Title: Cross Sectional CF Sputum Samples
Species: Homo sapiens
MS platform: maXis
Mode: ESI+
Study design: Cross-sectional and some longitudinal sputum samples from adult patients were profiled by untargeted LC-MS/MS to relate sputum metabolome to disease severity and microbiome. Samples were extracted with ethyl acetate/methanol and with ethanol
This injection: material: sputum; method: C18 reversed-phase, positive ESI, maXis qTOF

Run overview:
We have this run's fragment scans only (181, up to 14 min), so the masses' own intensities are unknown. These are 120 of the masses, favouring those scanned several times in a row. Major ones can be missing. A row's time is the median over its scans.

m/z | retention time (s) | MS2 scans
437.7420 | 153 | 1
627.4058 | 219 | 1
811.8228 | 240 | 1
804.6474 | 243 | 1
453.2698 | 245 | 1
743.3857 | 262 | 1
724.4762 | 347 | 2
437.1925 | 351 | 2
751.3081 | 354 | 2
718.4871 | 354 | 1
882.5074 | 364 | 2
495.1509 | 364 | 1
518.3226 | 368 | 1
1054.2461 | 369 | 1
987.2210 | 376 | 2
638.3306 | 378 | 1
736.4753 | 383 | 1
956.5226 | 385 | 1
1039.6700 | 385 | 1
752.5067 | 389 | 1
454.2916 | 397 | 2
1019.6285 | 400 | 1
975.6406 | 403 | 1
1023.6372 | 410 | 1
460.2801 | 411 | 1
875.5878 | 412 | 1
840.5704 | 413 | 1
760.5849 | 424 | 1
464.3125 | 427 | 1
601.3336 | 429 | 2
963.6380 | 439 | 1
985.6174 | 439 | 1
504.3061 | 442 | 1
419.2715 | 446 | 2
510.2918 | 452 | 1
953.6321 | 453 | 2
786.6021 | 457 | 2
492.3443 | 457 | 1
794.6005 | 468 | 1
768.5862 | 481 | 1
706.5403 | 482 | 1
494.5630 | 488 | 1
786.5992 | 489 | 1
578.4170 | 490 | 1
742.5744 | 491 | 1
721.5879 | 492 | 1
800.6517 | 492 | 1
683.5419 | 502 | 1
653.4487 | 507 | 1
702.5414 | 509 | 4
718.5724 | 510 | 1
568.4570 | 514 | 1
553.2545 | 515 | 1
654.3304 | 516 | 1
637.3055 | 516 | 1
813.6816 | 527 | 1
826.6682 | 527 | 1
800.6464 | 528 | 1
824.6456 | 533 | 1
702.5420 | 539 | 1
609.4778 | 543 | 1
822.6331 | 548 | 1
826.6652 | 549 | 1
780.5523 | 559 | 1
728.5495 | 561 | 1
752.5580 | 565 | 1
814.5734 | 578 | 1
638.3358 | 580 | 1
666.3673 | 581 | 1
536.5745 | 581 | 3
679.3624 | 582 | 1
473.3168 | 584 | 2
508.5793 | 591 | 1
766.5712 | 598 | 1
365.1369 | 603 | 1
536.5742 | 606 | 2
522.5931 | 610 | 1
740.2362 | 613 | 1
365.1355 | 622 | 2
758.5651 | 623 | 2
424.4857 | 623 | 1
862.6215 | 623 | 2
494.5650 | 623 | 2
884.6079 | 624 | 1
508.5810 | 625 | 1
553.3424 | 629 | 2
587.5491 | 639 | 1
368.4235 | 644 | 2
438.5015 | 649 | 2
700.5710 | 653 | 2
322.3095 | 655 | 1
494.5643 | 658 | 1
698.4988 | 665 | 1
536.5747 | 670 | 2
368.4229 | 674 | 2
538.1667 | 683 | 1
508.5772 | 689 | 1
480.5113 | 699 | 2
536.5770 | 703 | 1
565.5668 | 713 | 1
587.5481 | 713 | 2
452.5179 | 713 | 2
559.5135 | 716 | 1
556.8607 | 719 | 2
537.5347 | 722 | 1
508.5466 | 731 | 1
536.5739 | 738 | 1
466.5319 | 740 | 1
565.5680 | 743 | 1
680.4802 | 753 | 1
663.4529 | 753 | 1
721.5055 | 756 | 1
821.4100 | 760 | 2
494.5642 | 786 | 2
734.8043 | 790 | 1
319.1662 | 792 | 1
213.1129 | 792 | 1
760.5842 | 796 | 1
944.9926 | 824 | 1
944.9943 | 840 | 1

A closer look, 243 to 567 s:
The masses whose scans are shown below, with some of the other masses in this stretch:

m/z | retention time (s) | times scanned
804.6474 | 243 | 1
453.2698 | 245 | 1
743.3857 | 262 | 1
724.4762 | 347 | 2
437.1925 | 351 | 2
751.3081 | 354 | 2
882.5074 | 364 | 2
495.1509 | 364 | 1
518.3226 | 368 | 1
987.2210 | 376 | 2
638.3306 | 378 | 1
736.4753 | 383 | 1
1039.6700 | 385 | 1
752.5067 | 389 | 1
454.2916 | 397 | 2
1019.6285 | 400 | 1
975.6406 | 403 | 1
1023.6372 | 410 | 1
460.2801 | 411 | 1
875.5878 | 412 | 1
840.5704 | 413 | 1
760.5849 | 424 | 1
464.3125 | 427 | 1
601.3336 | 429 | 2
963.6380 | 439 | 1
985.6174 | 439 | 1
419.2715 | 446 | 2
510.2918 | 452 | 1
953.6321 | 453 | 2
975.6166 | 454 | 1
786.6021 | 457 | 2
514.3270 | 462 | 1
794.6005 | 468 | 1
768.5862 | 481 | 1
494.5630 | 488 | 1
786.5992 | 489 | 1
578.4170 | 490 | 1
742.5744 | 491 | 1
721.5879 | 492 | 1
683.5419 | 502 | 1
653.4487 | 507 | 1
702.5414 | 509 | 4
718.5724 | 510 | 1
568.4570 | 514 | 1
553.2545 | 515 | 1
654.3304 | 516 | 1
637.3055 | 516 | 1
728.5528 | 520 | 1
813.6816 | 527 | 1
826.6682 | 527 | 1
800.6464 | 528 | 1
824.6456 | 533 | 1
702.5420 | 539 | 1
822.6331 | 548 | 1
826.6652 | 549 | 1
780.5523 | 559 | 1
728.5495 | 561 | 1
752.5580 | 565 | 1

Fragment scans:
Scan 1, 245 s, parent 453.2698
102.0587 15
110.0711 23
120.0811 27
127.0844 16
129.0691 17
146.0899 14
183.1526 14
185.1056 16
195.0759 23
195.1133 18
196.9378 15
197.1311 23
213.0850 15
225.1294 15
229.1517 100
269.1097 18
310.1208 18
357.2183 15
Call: Low-mass fragments fit 120.0811 C8H10N+. Often a marker: 120.0811 (phenylalanine immonium); isomers are possible.

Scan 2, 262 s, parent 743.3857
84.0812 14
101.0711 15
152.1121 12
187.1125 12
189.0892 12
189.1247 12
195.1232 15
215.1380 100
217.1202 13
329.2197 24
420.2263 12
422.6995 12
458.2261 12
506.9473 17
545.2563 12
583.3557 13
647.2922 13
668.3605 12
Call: Low-mass fragments fit 101.0711 C4H9N2O+, 84.0812 C5H10N+.

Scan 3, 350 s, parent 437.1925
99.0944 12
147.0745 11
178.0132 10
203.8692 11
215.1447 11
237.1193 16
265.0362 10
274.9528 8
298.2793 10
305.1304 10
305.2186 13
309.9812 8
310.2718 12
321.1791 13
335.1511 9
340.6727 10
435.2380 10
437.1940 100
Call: Ion formula probably C24H30NaO6+. This scan alone may not settle the call. Some main peaks are unassigned, so the spectrum may be mixed.

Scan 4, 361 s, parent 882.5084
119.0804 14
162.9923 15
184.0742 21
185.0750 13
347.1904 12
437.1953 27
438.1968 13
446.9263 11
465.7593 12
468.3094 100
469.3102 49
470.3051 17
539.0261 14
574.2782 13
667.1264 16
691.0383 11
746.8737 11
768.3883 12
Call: Low-mass fragments fit 119.0804 C4H11N2O2+.

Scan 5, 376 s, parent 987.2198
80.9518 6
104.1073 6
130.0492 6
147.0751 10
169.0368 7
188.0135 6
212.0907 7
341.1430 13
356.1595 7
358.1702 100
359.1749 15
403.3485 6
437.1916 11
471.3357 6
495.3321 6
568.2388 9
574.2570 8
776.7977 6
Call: Low-mass fragments fit 130.0492 C5H8NO3+, 104.1073 C5H14NO+.

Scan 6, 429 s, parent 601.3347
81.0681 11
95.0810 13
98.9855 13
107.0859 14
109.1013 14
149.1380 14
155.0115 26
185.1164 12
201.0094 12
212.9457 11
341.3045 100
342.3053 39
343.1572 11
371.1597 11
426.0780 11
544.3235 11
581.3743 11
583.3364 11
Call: A weak lead: LPI 18:0, C27H53O12P, [M+H]+. (p = 0.57).
Peaks:
- 341.3045: C21H41O3+
- 185.1164: C10H17O3+
- 109.1013: C8H13+
- 107.0859: C8H11+

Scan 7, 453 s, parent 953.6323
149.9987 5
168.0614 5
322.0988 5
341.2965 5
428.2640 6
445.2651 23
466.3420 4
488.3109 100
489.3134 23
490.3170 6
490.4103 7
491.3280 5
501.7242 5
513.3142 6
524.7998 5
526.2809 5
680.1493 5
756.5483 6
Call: Ion formula probably C46H96N2NaO12P2+. This ion alone may not settle the call. (p = 0.84).
Peaks:
- 490.4103: C27H56NO6+

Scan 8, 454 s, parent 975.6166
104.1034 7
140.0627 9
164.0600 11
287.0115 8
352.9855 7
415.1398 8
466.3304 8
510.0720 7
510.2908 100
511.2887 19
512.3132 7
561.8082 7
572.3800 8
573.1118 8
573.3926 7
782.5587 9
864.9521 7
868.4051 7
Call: [M+NH4]+ of C53H83NO14; best candidate, uncertain: 001, RAD, COC1CC2CCC(C)C(O)(O2)C(=O)C(=O)N2CCCCC2C(=O)OC(C(C)CC2CCC(OCCO)C(OC)C2)CC(=O)C(C)C=C(C)C(O)C(OC)C(=O)C(C)CC(C)C=CC=CC=C1C. (p = 0.56).
Peaks:
- 572.3800: C30H54NO9+
- 510.2908: C23H44NO11+
- 466.3304: C30H44NO3+
- 415.1398: C22H23O8+
Structure candidates for C53H83NO14 [M+NH4]+, most likely first:
- 001, RAD, COC1CC2CCC(C)C(O)(O2)C(=O)C(=O)N2CCCCC2C(=O)OC(C(C)CC2CCC(OCCO)C(OC)C2)CC(=O)C(C)C=C(C)C(O)C(OC)C(=O)C(C)CC(C)C=CC=CC=C1C 0.56
- not listed 0.44

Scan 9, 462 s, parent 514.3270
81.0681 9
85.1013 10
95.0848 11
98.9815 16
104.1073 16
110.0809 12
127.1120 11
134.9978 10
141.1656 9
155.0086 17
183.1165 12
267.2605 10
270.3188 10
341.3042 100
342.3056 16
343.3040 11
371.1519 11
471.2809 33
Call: Ion formula probably C25H50NNaO6P+. This ion alone may not settle the call. (p = 0.65).
Peaks:
- 341.3042: C21H41O3+
- 183.1165: C14H15+
- 127.1120: C8H15O+
- 104.1073: C5H14NO+
- 95.0848: C7H11+
- 85.1013: C6H13+

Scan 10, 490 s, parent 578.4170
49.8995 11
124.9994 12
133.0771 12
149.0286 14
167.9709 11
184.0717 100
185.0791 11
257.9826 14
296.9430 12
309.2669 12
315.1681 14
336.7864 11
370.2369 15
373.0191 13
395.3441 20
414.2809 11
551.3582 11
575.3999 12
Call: Likely formula C30H60NO7P ([M+H]+, ion C30H61NO7P+).

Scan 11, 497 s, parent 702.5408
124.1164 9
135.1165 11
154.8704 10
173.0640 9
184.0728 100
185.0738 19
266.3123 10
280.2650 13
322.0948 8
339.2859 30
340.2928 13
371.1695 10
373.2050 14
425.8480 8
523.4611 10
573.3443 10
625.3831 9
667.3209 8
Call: Ion formula probably C39H77NO7P+. (p = 0.74).
Peaks:
- 280.2650: C18H34NO+
- 135.1165: C10H15+

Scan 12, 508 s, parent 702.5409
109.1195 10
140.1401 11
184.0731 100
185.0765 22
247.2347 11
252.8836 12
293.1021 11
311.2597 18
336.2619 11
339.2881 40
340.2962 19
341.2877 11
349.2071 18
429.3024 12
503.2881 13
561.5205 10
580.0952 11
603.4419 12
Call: Ion formula probably C39H77NO7P+. (p = 0.57).
Peaks:
- 561.5205: C37H69O3+
- 339.2881: C21H39O3+
- 311.2597: C19H35O3+

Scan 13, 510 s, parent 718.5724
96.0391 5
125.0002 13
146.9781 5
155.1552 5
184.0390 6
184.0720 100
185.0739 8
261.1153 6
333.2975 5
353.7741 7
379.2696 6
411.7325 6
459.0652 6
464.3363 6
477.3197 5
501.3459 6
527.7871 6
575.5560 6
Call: Likely the lipid PC O-32:1 (C40H80NO7P, [M+H]+). (p = 0.74).
Peaks:
- 333.2975: C19H41O4+
- 125.0002: C2H6O4P+

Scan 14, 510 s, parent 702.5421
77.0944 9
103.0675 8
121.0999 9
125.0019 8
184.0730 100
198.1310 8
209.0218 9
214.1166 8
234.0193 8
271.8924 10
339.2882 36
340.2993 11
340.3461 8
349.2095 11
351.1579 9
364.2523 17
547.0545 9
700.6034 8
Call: Ion formula probably C39H77NO7P+. (p = 0.81).
Peaks:
- 340.2993: C24H38N+
- 339.2882: C21H39O3+

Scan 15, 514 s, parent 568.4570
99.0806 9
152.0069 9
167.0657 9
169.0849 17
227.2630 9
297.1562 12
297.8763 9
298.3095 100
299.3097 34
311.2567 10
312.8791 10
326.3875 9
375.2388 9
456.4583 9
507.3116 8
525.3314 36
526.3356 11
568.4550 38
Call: Ion formula probably C33H62NO6+. (p = 0.54).
Peaks:
- 568.4550: C33H62NO6+ (precursor)
- 456.4583: C32H58N+
- 311.2567: C19H35O3+
- 298.3095: C19H40NO+
- 297.1562: C15H23NO5+•
- 169.0849: C9H13O3+
- 99.0806: C6H11O+

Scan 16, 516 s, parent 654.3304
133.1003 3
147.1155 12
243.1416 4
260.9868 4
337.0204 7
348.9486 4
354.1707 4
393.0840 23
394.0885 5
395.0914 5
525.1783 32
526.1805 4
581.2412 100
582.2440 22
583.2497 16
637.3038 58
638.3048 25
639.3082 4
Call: Ion formula probably C33H54NO8P2+. The call may need more than this one scan. (p = 0.67).
Peaks:
- 637.3038: C33H51O8P2+ loss of NH3
- 583.2497: C28H43NO8P2+•
- 581.2412: C29H43O8P2+ loss of C4H11N
- 525.1783: C25H35O8P2+
- 393.0840: C15H23O8P2+
- 260.9868: C12H7O3P2+

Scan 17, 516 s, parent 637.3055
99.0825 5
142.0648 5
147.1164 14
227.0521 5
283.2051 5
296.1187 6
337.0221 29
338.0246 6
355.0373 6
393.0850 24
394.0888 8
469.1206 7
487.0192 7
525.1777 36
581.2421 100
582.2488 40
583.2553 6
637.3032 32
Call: Losses from the precursor: C4H8 to 581.2421. Low-mass fragments fit 147.1164 C11H15+. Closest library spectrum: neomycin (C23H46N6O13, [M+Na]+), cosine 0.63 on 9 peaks; too weak to name it.

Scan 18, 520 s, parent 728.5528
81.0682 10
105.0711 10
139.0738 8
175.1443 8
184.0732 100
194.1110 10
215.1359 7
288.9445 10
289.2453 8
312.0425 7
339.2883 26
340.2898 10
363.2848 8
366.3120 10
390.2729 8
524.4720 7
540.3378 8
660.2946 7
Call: Ion formula probably C41H79NO7P+. This scan alone may not settle the call. (p = 0.72).
Peaks:
- 366.3120: C19H45NO3P+
- 339.2883: C21H39O3+

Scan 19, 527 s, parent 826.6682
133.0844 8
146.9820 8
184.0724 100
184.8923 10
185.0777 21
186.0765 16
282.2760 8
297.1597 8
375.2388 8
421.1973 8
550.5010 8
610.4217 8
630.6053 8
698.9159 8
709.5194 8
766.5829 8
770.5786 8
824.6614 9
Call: Likely formula C48H92NO7P ([M+H]+, ion C48H93NO7P+). (p = 0.74).
Peaks:
- 297.1597: C16H26O3P+

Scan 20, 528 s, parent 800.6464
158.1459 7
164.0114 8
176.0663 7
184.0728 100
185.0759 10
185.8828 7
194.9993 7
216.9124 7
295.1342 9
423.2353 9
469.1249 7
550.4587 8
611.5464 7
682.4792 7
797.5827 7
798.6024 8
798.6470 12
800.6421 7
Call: A weak lead: PC O-38:2, C46H90NO7P, [M+H]+. This scan alone may not settle the call. (p = 0.64).
Peaks:
- 550.4587: C30H65NO5P+
- 164.0114: C4H7NO4P+

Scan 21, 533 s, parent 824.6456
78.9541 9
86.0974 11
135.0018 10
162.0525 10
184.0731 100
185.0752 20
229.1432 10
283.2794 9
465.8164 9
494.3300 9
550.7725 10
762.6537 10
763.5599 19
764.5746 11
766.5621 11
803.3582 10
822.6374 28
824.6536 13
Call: A weak lead: PC O-40:4, C48H90NO7P, [M+H]+. This scan alone may not settle the call. (p = 0.68).
Peaks:
- 824.6536: C48H91NO7P+ (precursor)
- 764.5746: C45H81O7P+•
- 762.6537: C47H89NO4P+ loss of CH2O3
- 229.1432: C12H21O4+
- 86.0974: C5H12N+

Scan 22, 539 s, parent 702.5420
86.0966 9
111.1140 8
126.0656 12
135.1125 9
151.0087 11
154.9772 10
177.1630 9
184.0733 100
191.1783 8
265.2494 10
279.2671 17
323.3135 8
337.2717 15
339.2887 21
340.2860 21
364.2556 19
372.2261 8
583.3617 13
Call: Ion formula probably C39H77NO7P+. (p = 0.81).
Peaks:
- 340.2860: C20H38NO3+
- 339.2887: C21H39O3+
- 337.2717: C21H37O3+
- 279.2671: C19H35O+
- 191.1783: C14H23+
- 177.1630: C13H21+
- 86.0966: C5H12N+

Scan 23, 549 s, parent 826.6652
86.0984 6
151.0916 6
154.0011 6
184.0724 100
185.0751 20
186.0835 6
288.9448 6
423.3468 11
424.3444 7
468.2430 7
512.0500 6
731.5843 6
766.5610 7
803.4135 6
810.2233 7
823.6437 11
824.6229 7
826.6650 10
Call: Likely formula C48H92NO7P ([M+H]+, ion C48H93NO7P+). (p = 0.74).
Peaks:
- 826.6650: C48H93NO7P+ (precursor)
- 424.3444: C25H46NO4+
- 423.3468: C26H47O4+

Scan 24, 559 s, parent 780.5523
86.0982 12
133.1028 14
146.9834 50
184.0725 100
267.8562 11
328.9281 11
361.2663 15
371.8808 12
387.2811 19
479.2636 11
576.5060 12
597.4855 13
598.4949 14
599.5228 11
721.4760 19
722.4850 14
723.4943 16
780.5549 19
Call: Likely formula C44H78NO8P ([M+H]+, ion C44H79NO8P+). (p = 0.70). Likely class: Glycerophospholipids.
Peaks:
- 780.5549: C44H79NO8P+ (precursor)
- 723.4943: C41H72O8P+ loss of C3H7N
- 722.4850: C41H71O8P+•
- 721.4760: C41H70O8P+ loss of C3H9N
- 146.9834: C4H4O4P+

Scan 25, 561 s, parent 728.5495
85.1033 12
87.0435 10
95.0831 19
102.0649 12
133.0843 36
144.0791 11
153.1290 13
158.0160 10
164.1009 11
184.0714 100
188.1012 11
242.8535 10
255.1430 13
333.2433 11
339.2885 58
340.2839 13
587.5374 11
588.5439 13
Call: Low-mass fragments fit 87.0435 C4H7O2+.

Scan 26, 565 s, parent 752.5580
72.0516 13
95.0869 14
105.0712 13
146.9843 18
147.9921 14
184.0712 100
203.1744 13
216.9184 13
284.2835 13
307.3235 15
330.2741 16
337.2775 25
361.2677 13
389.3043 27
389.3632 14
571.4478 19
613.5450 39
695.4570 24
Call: Ion formula probably C43H79NO7P+.

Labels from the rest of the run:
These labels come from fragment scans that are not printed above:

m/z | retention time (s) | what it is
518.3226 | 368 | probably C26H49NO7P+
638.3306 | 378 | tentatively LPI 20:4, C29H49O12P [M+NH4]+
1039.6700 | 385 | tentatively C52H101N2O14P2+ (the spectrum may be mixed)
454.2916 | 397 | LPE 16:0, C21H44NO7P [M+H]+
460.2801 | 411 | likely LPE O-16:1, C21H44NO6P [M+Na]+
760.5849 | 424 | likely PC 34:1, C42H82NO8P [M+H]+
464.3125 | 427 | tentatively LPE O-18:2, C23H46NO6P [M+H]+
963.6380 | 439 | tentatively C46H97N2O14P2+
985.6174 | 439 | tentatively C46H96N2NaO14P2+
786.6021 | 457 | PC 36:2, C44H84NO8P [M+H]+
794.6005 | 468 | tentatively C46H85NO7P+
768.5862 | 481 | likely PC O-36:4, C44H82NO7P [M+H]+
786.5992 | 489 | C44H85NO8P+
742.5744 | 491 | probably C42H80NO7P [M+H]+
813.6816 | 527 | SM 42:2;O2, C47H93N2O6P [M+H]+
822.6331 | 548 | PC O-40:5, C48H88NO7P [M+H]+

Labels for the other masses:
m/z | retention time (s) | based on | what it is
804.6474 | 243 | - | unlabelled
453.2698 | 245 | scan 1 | unlabelled
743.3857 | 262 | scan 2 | unlabelled
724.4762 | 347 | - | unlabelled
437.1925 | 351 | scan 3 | tentatively C24H30NaO6+ (the spectrum may be mixed)
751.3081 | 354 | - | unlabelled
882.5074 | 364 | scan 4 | unlabelled
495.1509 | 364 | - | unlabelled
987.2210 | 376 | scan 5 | unlabelled
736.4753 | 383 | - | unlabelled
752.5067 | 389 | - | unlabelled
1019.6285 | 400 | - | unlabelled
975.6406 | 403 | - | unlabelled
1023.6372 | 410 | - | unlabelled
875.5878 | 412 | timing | probably [2M+H]+ of the molecule that gives 460.2801 (likely LPE O-16:1)
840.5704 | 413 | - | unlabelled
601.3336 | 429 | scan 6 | tentatively LPI 18:0, C27H53O12P [M+H]+
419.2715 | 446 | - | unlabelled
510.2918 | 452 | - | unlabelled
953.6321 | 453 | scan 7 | tentatively C46H96N2NaO12P2+
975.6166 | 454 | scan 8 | tentatively 001, RAD, C53H83NO14 [M+NH4]+
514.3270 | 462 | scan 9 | tentatively C25H50NNaO6P+
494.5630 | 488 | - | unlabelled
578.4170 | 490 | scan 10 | probably C30H60NO7P [M+H]+
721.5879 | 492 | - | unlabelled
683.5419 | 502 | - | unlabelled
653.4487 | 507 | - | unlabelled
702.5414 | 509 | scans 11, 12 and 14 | tentatively C39H77NO7P+
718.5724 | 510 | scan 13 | likely PC O-32:1, C40H80NO7P [M+H]+
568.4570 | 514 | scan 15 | tentatively C33H62NO6+
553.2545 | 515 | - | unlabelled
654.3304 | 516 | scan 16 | tentatively C33H54NO8P2+
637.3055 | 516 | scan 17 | unlabelled
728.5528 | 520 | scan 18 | tentatively C41H79NO7P+
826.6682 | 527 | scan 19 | probably C48H92NO7P [M+H]+
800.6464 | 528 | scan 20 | tentatively PC O-38:2, C46H90NO7P [M+H]+
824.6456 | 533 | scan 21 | tentatively PC O-40:4, C48H90NO7P [M+H]+
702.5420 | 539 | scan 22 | tentatively C39H77NO7P+
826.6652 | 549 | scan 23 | probably C48H92NO7P [M+H]+
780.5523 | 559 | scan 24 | probably C44H78NO8P [M+H]+
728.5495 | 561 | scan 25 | unlabelled
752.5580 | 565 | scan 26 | tentatively C43H79NO7P+

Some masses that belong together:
- At 411 s, 2 masses probably come from one molecule, likely LPE O-16:1 (C21H44NO6P): 460.2801 [M+Na]+ and 875.5878 [2M+H]+.